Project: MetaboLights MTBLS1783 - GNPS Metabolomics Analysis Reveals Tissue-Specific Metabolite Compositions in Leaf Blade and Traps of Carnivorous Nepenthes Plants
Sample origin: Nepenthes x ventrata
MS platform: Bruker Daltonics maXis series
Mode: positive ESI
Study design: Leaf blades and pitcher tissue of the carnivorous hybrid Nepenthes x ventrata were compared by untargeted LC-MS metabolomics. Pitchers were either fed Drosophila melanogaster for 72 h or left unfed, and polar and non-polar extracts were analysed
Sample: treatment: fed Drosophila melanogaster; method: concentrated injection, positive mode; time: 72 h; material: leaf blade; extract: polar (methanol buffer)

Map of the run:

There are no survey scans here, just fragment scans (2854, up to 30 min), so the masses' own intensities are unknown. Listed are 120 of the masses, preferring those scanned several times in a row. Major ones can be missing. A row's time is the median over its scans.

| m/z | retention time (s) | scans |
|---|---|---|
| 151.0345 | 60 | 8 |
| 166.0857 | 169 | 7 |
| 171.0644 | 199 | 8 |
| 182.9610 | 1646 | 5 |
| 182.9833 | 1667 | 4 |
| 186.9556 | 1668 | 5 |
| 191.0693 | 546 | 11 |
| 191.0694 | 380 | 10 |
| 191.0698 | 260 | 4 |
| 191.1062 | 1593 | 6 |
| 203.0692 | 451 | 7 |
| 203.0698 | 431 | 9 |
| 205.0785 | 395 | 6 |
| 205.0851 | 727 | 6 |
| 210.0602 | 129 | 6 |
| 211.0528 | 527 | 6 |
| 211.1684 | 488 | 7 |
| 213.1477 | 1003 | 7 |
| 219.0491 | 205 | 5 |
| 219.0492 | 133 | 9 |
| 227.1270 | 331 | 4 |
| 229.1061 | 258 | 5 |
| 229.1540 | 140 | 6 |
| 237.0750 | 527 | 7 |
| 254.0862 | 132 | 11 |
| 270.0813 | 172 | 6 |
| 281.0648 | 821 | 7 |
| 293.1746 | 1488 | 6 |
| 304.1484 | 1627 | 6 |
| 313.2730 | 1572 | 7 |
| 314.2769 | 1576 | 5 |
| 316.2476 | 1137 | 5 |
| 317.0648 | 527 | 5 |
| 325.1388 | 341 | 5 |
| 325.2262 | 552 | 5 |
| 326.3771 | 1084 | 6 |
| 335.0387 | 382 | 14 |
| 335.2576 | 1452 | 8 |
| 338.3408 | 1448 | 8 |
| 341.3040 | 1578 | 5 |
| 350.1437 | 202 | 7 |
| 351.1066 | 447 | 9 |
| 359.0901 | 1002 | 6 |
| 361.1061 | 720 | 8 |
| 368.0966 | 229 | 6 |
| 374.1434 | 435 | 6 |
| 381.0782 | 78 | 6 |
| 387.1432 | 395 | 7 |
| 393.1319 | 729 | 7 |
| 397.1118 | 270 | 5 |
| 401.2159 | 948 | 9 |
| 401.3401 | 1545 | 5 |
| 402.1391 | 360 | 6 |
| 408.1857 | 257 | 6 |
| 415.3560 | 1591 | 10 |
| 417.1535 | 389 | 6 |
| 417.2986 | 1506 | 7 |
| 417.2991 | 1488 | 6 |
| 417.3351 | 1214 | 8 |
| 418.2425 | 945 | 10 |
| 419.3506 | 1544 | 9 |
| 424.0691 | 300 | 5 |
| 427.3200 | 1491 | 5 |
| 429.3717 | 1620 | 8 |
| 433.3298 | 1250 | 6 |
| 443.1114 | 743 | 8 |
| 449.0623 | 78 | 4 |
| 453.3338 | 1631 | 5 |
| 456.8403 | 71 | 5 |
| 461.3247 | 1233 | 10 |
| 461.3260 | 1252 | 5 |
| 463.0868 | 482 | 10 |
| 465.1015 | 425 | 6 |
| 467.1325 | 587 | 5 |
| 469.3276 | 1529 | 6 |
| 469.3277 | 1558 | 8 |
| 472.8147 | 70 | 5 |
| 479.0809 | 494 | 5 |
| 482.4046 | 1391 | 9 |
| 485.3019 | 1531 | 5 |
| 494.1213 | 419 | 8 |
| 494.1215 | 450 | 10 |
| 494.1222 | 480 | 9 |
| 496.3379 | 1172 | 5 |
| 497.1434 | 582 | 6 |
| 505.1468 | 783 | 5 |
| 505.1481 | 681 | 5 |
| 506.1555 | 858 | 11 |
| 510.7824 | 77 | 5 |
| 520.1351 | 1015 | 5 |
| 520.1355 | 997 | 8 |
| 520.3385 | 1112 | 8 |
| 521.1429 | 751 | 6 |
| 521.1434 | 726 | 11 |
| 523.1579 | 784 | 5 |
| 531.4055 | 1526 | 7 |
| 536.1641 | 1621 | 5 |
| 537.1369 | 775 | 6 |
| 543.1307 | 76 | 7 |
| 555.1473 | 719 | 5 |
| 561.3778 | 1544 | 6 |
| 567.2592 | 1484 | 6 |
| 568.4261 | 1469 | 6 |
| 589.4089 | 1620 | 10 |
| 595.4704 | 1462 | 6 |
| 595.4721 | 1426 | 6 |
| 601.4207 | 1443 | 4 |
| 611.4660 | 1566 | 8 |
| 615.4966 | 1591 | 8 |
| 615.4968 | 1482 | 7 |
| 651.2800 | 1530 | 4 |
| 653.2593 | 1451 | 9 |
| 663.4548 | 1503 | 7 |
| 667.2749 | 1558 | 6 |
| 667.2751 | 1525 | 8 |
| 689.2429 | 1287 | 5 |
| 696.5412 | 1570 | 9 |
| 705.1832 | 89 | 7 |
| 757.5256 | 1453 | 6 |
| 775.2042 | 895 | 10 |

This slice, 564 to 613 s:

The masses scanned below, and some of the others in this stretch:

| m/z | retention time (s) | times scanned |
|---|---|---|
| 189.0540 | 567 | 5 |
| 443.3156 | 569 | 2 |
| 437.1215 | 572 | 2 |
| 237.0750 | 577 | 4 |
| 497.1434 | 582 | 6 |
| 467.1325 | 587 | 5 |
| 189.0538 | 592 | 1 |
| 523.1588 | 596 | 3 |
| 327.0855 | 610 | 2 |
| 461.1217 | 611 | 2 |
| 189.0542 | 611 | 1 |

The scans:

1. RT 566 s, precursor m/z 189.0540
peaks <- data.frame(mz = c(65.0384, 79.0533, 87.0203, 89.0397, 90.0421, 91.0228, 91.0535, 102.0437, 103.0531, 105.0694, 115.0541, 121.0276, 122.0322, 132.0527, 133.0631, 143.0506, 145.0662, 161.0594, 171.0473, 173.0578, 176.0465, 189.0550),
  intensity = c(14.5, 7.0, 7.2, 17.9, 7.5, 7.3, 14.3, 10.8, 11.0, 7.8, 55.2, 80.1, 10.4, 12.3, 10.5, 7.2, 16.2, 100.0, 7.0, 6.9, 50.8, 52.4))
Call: [M+H]+ of C11H8O3; a weak lead is Plumbagin, CC1=CC(=O)c2c(O)cccc2C1=O or something close to it. Estimated probability 0.52.
Peak assignments:
65.0384 = C5H5+
91.0535 = C7H7+ (C4H2O3 lost)
103.0531 = C8H7+ (C3H2O3 lost)
105.0694 = C8H9+ (C3O3 lost)
115.0541 = C9H7+ (C2H2O3 lost)
121.0276 = C7H5O2+ (C4H4O lost)
161.0594 = C10H9O2+ (CO lost)
176.0465 = C10H8O3+•
189.0550 = C11H9O3+ (precursor)
Ranked candidates for C11H8O3 [M+H]+:
Plumbagin, CC1=CC(=O)c2c(O)cccc2C1=O, p=0.32
Isoplumbagin, CC1=CC(=O)c2cccc(O)c2C1=O, p=0.07
none of these, p=0.61

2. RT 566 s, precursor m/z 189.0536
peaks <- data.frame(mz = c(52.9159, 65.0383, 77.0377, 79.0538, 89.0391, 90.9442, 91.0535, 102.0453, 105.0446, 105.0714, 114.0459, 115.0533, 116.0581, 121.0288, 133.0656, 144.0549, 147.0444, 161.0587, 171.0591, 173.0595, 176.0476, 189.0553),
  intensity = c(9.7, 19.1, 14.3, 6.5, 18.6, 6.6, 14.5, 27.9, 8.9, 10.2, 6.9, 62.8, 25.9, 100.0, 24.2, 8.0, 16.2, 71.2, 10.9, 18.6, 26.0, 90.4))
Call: Composition C11H9O3+; not identified further. Estimated probability 1.00.
Peak assignments:
65.0383 = C5H5+
77.0377 = C6H5+
89.0391 = C7H5+
91.0535 = C7H7+ (C4H2O3 lost)
102.0453 = C8H6+•
115.0533 = C9H7+ (C2H2O3 lost)
121.0288 = C7H5O2+ (C4H4O lost)
147.0444 = C9H7O2+ (C2H2O lost)
161.0587 = C10H9O2+ (CO lost)
189.0553 = C11H9O3+ (precursor)

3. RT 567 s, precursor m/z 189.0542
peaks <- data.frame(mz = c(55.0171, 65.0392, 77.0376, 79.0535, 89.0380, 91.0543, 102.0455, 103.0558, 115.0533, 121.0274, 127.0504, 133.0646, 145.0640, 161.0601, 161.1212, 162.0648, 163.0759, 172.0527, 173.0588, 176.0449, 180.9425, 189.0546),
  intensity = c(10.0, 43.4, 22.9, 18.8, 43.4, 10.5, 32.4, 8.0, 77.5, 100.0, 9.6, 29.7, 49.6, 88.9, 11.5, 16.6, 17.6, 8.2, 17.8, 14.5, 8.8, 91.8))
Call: Composition C11H9O3+; not identified further. Estimated probability 1.00.
Peak assignments:
55.0171 = C3H3O+
65.0392 = C5H5+
77.0376 = C6H5+
89.0380 = C7H5+
91.0543 = C7H7+ (C4H2O3 lost)
102.0455 = C8H6+•
115.0533 = C9H7+ (C2H2O3 lost)
121.0274 = C7H5O2+ (C4H4O lost)
133.0646 = C9H9O+ (C2O2 lost)
145.0640 = C10H9O+ (CO2 lost)
161.0601 = C10H9O2+ (CO lost)
189.0546 = C11H9O3+ (precursor)

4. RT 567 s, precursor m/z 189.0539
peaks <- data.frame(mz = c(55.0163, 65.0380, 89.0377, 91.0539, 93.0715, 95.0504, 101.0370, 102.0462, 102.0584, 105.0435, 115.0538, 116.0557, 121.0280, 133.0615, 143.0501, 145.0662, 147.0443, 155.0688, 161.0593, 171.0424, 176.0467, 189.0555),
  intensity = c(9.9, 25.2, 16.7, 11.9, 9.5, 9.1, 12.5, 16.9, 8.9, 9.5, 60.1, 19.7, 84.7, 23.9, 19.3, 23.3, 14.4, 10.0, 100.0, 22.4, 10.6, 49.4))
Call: [M+H]+ of C11H8O3; a weak lead is Plumbagin, CC1=CC(=O)c2c(O)cccc2C1=O or something close to it. Estimated probability 0.52.
Peak assignments:
65.0380 = C5H5+
89.0377 = C7H5+
91.0539 = C7H7+ (C4H2O3 lost)
102.0462 = C8H6+•
115.0538 = C9H7+ (C2H2O3 lost)
121.0280 = C7H5O2+ (C4H4O lost)
147.0443 = C9H7O2+ (C2H2O lost)
161.0593 = C10H9O2+ (CO lost)
176.0467 = C10H8O3+•
189.0555 = C11H9O3+ (precursor)
Ranked candidates for C11H8O3 [M+H]+:
Plumbagin, CC1=CC(=O)c2c(O)cccc2C1=O, p=0.31
Isoplumbagin, CC1=CC(=O)c2cccc(O)c2C1=O, p=0.07
none of these, p=0.62

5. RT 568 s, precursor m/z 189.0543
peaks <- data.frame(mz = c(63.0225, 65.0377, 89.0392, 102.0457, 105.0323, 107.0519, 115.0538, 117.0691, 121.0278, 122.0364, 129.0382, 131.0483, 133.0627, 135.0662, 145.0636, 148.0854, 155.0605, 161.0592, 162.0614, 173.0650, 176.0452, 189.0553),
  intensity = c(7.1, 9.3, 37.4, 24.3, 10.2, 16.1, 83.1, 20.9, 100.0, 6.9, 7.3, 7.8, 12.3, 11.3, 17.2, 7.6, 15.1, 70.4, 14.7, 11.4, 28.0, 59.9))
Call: Composition C11H9O3+; not identified further. Estimated probability 1.00.
Peak assignments:
63.0225 = C5H3+
65.0377 = C5H5+
89.0392 = C7H5+
102.0457 = C8H6+•
105.0323 = C7H5O+ (C4H4O2 lost)
115.0538 = C9H7+ (C2H2O3 lost)
117.0691 = C9H9+ (C2O3 lost)
121.0278 = C7H5O2+ (C4H4O lost)
131.0483 = C9H7O+ (C2H2O2 lost)
145.0636 = C10H9O+ (CO2 lost)
161.0592 = C10H9O2+ (CO lost)
189.0553 = C11H9O3+ (precursor)

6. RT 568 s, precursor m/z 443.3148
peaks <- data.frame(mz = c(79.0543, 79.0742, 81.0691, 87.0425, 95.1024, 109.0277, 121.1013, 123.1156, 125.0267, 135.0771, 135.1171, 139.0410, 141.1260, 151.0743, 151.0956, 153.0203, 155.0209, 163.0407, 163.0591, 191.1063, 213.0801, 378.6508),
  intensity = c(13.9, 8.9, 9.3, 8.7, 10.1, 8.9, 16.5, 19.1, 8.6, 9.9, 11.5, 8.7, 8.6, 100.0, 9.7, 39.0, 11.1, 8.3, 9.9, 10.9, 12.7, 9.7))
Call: Composition C28H43O4+; not identified further. Estimated probability 0.96.
Peak assignments:
79.0543 = C6H7+
81.0691 = C6H9+
109.0277 = C6H5O2+
121.1013 = C9H13+
135.1171 = C10H15+
151.0743 = C9H11O2+
151.0956 = C6H15O4+
191.1063 = C12H15O2+
Ranked candidates for C28H42O4 [M+H]+:
atomaric acid, COc1cc(C)c(O)c(CC2(C)C(C)CCC3(C)C(CCC(=O)O)C(=C(C)C)CCC23)c1, p=0.14
none of these, p=0.86

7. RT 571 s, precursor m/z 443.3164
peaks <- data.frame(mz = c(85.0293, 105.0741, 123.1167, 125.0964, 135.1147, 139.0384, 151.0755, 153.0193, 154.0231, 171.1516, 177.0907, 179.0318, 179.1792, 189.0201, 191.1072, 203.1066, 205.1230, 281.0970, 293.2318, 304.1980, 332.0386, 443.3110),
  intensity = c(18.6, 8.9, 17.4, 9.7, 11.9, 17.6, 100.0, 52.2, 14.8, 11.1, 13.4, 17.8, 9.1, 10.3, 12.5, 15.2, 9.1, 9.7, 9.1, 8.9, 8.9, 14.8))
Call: Tentative composition C28H43O4+. A better scan would help confirm this. Estimated probability 0.89.
Peak assignments:
123.1167 = C9H15+
125.0964 = C8H13O+
139.0384 = C7H7O3+
151.0755 = C9H11O2+
177.0907 = C11H13O2+
179.1792 = C13H23+
191.1072 = C12H15O2+
203.1066 = C13H15O2+
205.1230 = C13H17O2+
443.3110 = C28H43O4+ (precursor)
Ranked candidates for C28H42O4 [M+H]+:
CC(=CCCC1(C)CCc2c(C)c(O)cc(C)c2O1)CCC=C(C)CCCC(C)C(=O)O, p=0.11
CC(C)=CC(O)C(O)C(C)=CCCC(C)=CCCC1(C)CCc2cc(O)c(C)c(C)c2O1, p=0.08
none of these, p=0.81

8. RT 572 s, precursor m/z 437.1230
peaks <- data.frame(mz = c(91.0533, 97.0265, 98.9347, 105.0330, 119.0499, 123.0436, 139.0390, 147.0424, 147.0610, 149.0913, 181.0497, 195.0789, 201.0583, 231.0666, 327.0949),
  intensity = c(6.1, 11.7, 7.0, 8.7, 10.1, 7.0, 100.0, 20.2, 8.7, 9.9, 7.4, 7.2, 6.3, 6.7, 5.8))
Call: Tentative composition C24H21O8+. Estimated probability 0.80.
Peak assignments:
91.0533 = C7H7+
105.0330 = C7H5O+
119.0499 = C8H7O+
123.0436 = C7H7O2+
139.0390 = C7H7O3+
181.0497 = C9H9O4+

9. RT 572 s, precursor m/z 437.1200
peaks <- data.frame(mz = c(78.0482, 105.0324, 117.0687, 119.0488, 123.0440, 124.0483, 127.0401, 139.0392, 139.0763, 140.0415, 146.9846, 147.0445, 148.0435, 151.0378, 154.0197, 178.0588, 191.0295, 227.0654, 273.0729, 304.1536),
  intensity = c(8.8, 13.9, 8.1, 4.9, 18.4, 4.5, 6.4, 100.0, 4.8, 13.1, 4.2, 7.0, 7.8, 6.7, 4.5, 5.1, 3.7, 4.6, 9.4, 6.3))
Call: Likely formula C24H20O8 ([M+H]+, ion C24H21O8+). A better scan would help confirm this. Estimated probability 0.75.
Peak assignments:
105.0324 = C7H5O+
117.0687 = C9H9+
119.0488 = C8H7O+
123.0440 = C7H7O2+
139.0392 = C7H7O3+
147.0445 = C9H7O2+
151.0378 = C8H7O3+

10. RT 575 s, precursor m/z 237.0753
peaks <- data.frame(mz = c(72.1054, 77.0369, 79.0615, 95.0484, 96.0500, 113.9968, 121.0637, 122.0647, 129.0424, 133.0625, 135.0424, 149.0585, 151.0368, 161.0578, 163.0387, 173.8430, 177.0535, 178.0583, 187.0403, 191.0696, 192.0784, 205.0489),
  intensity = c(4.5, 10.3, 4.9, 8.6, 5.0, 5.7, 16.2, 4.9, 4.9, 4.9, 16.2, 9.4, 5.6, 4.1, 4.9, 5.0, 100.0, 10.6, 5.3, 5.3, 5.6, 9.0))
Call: Tentative composition C12H13O5+. A better scan would help confirm this. Estimated probability 0.90.
Peak assignments:
95.0484 = C6H7O+
121.0637 = C8H9O+
149.0585 = C9H9O2+ (C3H4O3 lost)
163.0387 = C9H7O3+ (C3H6O2 lost)
177.0535 = C10H9O3+ (C2H4O2 lost)
191.0696 = C11H11O3+ (CH2O2 lost)
205.0489 = C11H9O4+ (CH4O lost)
Ranked candidates for C12H12O5 [M+H]+:
7-(1,2-dihydroxyethoxy)-4-methylchromen-2-one, Cc1cc(=O)oc2cc(OC(O)CO)ccc12, p=0.16
none of these, p=0.84

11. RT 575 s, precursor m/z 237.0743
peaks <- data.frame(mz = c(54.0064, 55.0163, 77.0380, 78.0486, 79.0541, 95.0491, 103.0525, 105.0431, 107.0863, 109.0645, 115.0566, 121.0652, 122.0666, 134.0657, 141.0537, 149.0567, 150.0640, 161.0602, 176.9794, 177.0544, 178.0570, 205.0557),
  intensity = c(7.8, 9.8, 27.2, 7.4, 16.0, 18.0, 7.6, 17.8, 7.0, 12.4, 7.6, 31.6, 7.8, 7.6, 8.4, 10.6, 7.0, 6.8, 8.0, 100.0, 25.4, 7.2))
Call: Composition C12H13O5+; not identified further. Estimated probability 0.92.
Peak assignments:
77.0380 = C6H5+
79.0541 = C6H7+
95.0491 = C6H7O+
107.0863 = C8H11+
109.0645 = C7H9O+
121.0652 = C8H9O+
141.0537 = C7H9O3+ (C5H4O2 lost)
161.0602 = C10H9O2+ (C2H4O3 lost)
177.0544 = C10H9O3+ (C2H4O2 lost)
Ranked candidates for C12H12O5 [M+H]+:
7-(1,2-dihydroxyethoxy)-4-methylchromen-2-one, Cc1cc(=O)oc2cc(OC(O)CO)ccc12, p=0.20
none of these, p=0.80

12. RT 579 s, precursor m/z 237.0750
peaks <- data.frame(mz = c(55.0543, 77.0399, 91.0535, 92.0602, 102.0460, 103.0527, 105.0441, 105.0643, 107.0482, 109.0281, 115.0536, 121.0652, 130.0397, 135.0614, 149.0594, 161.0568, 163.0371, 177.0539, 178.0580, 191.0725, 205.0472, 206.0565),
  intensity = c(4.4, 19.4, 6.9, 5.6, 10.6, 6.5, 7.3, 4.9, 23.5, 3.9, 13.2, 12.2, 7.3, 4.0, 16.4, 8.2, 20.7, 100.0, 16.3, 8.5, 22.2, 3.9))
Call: Composition C12H13O5+; not identified further. A better scan would help confirm this. Estimated probability 0.94.
Peak assignments:
55.0543 = C4H7+
91.0535 = C7H7+
102.0460 = C8H6+•
107.0482 = C7H7O+
115.0536 = C9H7+
121.0652 = C8H9O+
149.0594 = C9H9O2+ (C3H4O3 lost)
177.0539 = C10H9O3+ (C2H4O2 lost)

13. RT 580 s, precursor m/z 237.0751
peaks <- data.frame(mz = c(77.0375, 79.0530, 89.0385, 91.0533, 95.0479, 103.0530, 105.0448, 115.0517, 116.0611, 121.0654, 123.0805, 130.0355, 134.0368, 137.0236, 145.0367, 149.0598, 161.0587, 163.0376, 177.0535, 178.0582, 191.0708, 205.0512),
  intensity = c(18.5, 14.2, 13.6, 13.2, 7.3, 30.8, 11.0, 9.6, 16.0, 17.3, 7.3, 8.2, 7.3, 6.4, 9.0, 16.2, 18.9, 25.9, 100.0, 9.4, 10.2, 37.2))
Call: Composition C12H13O5+; not identified further. Estimated probability 0.96.
Peak assignments:
77.0375 = C6H5+
89.0385 = C7H5+
91.0533 = C7H7+
103.0530 = C8H7+
116.0611 = C9H8+•
121.0654 = C8H9O+
123.0805 = C8H11O+
137.0236 = C7H5O3+
149.0598 = C9H9O2+ (C3H4O3 lost)
161.0587 = C10H9O2+ (C2H4O3 lost)
163.0376 = C9H7O3+ (C3H6O2 lost)
177.0535 = C10H9O3+ (C2H4O2 lost)
191.0708 = C11H11O3+ (CH2O2 lost)

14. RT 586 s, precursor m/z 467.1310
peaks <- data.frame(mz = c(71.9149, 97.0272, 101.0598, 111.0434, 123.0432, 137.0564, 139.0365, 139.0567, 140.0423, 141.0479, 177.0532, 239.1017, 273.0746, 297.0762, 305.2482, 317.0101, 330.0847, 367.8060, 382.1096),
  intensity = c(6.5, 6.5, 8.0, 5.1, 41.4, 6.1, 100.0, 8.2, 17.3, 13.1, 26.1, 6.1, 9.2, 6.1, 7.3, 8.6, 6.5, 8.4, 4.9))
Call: Tentative composition C25H23O9+. A better scan would help confirm this. Some main peaks are unassigned, so the spectrum may be mixed.

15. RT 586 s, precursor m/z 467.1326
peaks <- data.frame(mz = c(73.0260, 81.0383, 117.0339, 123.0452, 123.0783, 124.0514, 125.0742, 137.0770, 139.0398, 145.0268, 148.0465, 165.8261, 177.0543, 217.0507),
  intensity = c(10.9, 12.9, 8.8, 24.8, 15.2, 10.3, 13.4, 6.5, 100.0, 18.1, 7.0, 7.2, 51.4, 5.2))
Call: Tentative composition C25H23O9+. A better scan would help confirm this.

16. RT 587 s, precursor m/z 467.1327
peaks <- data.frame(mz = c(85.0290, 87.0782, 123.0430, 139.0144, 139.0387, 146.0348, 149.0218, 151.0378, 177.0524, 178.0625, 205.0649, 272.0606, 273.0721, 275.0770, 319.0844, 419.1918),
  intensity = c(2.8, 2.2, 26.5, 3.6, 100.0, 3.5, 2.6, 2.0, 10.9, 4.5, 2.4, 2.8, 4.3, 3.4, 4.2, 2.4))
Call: Likely COc1cc(C=CC(=O)OC2Cc3c(O)cc(O)cc3OC2c2ccc(O)c(O)c2)ccc1O (C25H22O9, [M+H]+). Estimated probability 0.73.
Peak assignments:
123.0430 = C7H7O2+ from *c1ccc(O)c(OC)c1
139.0387 = C7H7O3+
Ranked candidates for C25H22O9 [M+H]+:
COc1cc(C=CC(=O)OC2Cc3c(O)cc(O)cc3OC2c2ccc(O)c(O)c2)ccc1O, p=0.73
none of these, p=0.27

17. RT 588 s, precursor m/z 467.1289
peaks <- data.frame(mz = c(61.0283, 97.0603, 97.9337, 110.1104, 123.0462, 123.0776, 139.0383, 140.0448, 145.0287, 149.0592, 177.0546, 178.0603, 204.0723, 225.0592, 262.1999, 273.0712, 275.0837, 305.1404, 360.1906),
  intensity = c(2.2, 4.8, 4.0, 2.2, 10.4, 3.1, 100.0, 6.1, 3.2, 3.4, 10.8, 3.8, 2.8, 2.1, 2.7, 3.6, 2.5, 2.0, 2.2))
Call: Tentative composition C25H23O9+. A better scan would help confirm this. Estimated probability 0.65.
Peak assignments:
139.0383 = C7H7O3+
177.0546 = C10H9O3+

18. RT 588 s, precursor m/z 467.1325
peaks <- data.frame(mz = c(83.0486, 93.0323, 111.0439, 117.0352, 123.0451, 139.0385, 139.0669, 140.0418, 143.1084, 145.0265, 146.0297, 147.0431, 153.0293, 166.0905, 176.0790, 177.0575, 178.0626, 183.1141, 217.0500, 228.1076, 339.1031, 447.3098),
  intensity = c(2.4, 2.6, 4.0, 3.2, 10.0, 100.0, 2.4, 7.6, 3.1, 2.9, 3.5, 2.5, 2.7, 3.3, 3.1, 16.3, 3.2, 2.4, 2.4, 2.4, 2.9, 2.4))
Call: Tentative composition C25H23O9+. A better scan would help confirm this. Estimated probability 0.79.
Peak assignments:
139.0385 = C7H7O3+

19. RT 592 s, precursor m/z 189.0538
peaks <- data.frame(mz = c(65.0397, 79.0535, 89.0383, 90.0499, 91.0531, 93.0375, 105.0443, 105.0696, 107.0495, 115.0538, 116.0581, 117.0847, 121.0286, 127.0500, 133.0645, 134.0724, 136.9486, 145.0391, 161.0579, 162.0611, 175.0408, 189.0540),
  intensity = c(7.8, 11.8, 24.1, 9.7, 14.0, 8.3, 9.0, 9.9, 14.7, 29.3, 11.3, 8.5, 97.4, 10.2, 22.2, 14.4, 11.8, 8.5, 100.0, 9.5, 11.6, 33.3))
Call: Composition C11H9O3+; not identified further. A better scan would help confirm this. Estimated probability 0.98.
Peak assignments:
89.0383 = C7H5+
91.0531 = C7H7+ (C4H2O3 lost)
105.0696 = C8H9+ (C3O3 lost)
107.0495 = C7H7O+ (C4H2O2 lost)
115.0538 = C9H7+ (C2H2O3 lost)
121.0286 = C7H5O2+ (C4H4O lost)
133.0645 = C9H9O+ (C2O2 lost)
189.0540 = C11H9O3+ (precursor)

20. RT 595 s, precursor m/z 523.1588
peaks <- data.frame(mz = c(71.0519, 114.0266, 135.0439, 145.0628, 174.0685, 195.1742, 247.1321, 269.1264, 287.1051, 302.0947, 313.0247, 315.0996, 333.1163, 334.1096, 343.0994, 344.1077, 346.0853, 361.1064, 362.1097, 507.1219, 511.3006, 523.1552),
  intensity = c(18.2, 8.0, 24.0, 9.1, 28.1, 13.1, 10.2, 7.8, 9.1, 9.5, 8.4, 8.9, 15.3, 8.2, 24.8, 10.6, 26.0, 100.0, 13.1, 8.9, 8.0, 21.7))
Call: Tentative composition C28H27O10+. Estimated probability 0.81.
Peak assignments:
135.0439 = C8H7O2+
247.1321 = C15H19O3+
287.1051 = C20H15O2+
315.0996 = C21H15O3+
344.1077 = C15H20O9+•
361.1064 = C22H17O5+
523.1552 = C28H27O10+ (precursor)

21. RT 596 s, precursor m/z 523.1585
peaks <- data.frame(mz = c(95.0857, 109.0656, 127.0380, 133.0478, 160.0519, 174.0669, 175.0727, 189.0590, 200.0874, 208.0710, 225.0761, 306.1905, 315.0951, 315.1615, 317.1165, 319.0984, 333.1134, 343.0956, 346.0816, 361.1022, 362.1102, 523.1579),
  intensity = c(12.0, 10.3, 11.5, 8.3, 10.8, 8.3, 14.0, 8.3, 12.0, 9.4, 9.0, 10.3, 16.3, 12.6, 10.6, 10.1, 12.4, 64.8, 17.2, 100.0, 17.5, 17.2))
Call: Tentative composition C28H27O10+. A better scan would help confirm this.

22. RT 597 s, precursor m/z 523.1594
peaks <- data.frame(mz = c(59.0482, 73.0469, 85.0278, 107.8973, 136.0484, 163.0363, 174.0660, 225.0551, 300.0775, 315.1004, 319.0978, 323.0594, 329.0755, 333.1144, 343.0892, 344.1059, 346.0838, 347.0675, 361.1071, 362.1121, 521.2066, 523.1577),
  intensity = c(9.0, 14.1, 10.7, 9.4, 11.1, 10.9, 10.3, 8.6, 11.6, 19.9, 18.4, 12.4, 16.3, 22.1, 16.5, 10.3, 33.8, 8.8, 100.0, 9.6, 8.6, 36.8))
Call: Tentative composition C28H27O10+. A better scan would help confirm this. Estimated probability 0.79.
Peak assignments:
59.0482 = C3H7O+
85.0278 = C4H5O2+
225.0551 = C14H9O3+
300.0775 = C20H12O3+•
315.1004 = C21H15O3+
346.0838 = C21H14O5+•
361.1071 = C22H17O5+
523.1577 = C28H27O10+ (precursor)

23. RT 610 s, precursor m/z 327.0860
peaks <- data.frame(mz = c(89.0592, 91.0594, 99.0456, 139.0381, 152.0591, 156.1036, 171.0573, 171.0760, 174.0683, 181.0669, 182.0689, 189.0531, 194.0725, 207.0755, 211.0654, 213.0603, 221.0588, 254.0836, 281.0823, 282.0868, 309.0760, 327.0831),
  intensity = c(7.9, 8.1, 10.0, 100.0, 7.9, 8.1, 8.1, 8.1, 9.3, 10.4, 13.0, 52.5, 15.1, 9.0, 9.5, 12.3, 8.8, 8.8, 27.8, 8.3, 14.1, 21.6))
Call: Composition C18H15O6+; not identified further. A better scan would help confirm this. Estimated probability 0.94.
Peak assignments:
139.0381 = C7H7O3+
189.0531 = C11H9O3+
194.0725 = C14H10O+•
221.0588 = C15H9O2+
309.0760 = C18H13O5+ (H2O lost)
327.0831 = C18H15O6+ (precursor)

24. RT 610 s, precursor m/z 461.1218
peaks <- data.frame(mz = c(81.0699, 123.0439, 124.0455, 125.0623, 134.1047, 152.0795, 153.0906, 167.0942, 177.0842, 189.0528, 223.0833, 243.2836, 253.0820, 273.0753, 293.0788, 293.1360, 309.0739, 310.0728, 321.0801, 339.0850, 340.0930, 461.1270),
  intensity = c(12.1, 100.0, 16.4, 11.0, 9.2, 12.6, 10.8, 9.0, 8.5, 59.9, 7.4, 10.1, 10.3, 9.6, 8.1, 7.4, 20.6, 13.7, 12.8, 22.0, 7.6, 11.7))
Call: Tentative formulas, best first: C22H20F3N4O2S+ 0.18. Fragments with one fitting formula: 123.0439 C7H7O2+, 81.0699 C6H9+.

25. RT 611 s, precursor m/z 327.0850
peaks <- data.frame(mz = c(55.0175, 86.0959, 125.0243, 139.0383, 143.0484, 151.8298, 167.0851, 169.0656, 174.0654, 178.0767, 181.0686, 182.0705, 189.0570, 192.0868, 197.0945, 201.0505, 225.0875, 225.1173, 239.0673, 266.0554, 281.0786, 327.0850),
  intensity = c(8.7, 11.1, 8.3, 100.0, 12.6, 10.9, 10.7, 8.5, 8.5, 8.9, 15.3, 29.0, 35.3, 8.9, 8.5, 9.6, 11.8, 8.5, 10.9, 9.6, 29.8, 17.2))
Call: Losses from the precursor: CH2O2 to 281.0786. Fragments with one fitting formula: 86.0959 C5H12N+, 55.0175 C3H3O+.

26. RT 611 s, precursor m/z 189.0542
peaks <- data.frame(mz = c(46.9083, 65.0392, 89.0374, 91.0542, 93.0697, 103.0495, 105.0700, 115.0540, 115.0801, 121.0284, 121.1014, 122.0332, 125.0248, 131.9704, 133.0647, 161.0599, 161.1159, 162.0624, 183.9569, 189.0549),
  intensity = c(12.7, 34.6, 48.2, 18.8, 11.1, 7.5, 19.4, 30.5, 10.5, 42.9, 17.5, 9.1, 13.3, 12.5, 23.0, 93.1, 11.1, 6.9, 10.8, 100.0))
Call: Likely Plumbagin, CC1=CC(=O)c2c(O)cccc2C1=O or a close isomer (C11H8O3, [M+H]+). Estimated probability 0.73.
Peak assignments:
65.0392 = C5H5+
89.0374 = C7H5+
91.0542 = C7H7+ (C4H2O3 lost)
105.0700 = C8H9+ (C3O3 lost)
115.0540 = C9H7+ (C2H2O3 lost)
121.0284 = C7H5O2+ (C4H4O lost)
133.0647 = C9H9O+ (C2O2 lost)
161.0599 = C10H9O2+ (CO lost)
189.0549 = C11H9O3+ (precursor)
Ranked candidates for C11H8O3 [M+H]+:
Plumbagin, CC1=CC(=O)c2c(O)cccc2C1=O, p=0.28
Isoplumbagin, CC1=CC(=O)c2cccc(O)c2C1=O, p=0.07
none of these, p=0.65

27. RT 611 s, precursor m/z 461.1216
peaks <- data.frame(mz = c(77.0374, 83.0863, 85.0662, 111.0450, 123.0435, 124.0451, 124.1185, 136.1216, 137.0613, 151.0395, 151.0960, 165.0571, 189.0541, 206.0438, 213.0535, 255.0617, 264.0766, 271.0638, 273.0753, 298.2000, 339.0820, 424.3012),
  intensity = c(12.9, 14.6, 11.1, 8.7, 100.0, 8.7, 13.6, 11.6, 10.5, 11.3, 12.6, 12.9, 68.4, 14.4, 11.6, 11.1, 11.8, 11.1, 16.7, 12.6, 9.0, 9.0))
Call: Tentative composition C26H21O8+. Estimated probability 0.59.
Peak assignments:
83.0863 = C6H11+
123.0435 = C7H7O2+
151.0395 = C8H7O3+
189.0541 = C11H9O3+
213.0535 = C13H9O3+
264.0766 = C17H12O3+•
273.0753 = C15H13O5+
Ranked candidates for C26H20O8 [M+H]+:
[(2R,3R)-3,4-dibenzoyloxy-5-oxooxolan-2-yl]methyl benzoate, O=C(OCC1OC(=O)C(OC(=O)c2ccccc2)C1OC(=O)c1ccccc1)c1ccccc1, p=0.10
2-[1,2,2-tris(2,6-dihydroxyphenyl)ethenyl]benzene-1,3-diol, Oc1cccc(O)c1C(=C(c1c(O)cccc1O)c1c(O)cccc1O)c1c(O)cccc1O, p=0.07
none of these, p=0.83

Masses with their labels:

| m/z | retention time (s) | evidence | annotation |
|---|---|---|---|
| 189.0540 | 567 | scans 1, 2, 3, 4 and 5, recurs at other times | tentatively Plumbagin or an isomer, C11H8O3 [M+H]+ (perhaps background, or a peak's tail) |
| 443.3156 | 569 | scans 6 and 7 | C28H43O4+ |
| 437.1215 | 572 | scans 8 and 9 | probably C24H20O8 [M+H]+ |
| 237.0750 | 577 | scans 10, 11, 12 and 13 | tentatively C12H13O5+ |
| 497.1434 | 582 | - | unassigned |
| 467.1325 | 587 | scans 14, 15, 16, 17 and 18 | likely COc1cc(C=CC(=O)OC2Cc3c(O)cc(O)cc3OC2c2ccc(O)c(O)c2)ccc1O, C25H22O9 [M+H]+ |
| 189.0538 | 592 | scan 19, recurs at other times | probably C11H9O3+ (perhaps background, or a peak's tail) |
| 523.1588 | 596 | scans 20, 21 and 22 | tentatively C28H27O10+ |
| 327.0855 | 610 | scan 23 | probably C18H15O6+ |
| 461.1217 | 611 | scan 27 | tentatively C26H21O8+ |
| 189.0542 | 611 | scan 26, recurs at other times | likely Plumbagin or an isomer, C11H8O3 [M+H]+ (perhaps background, or a peak's tail) |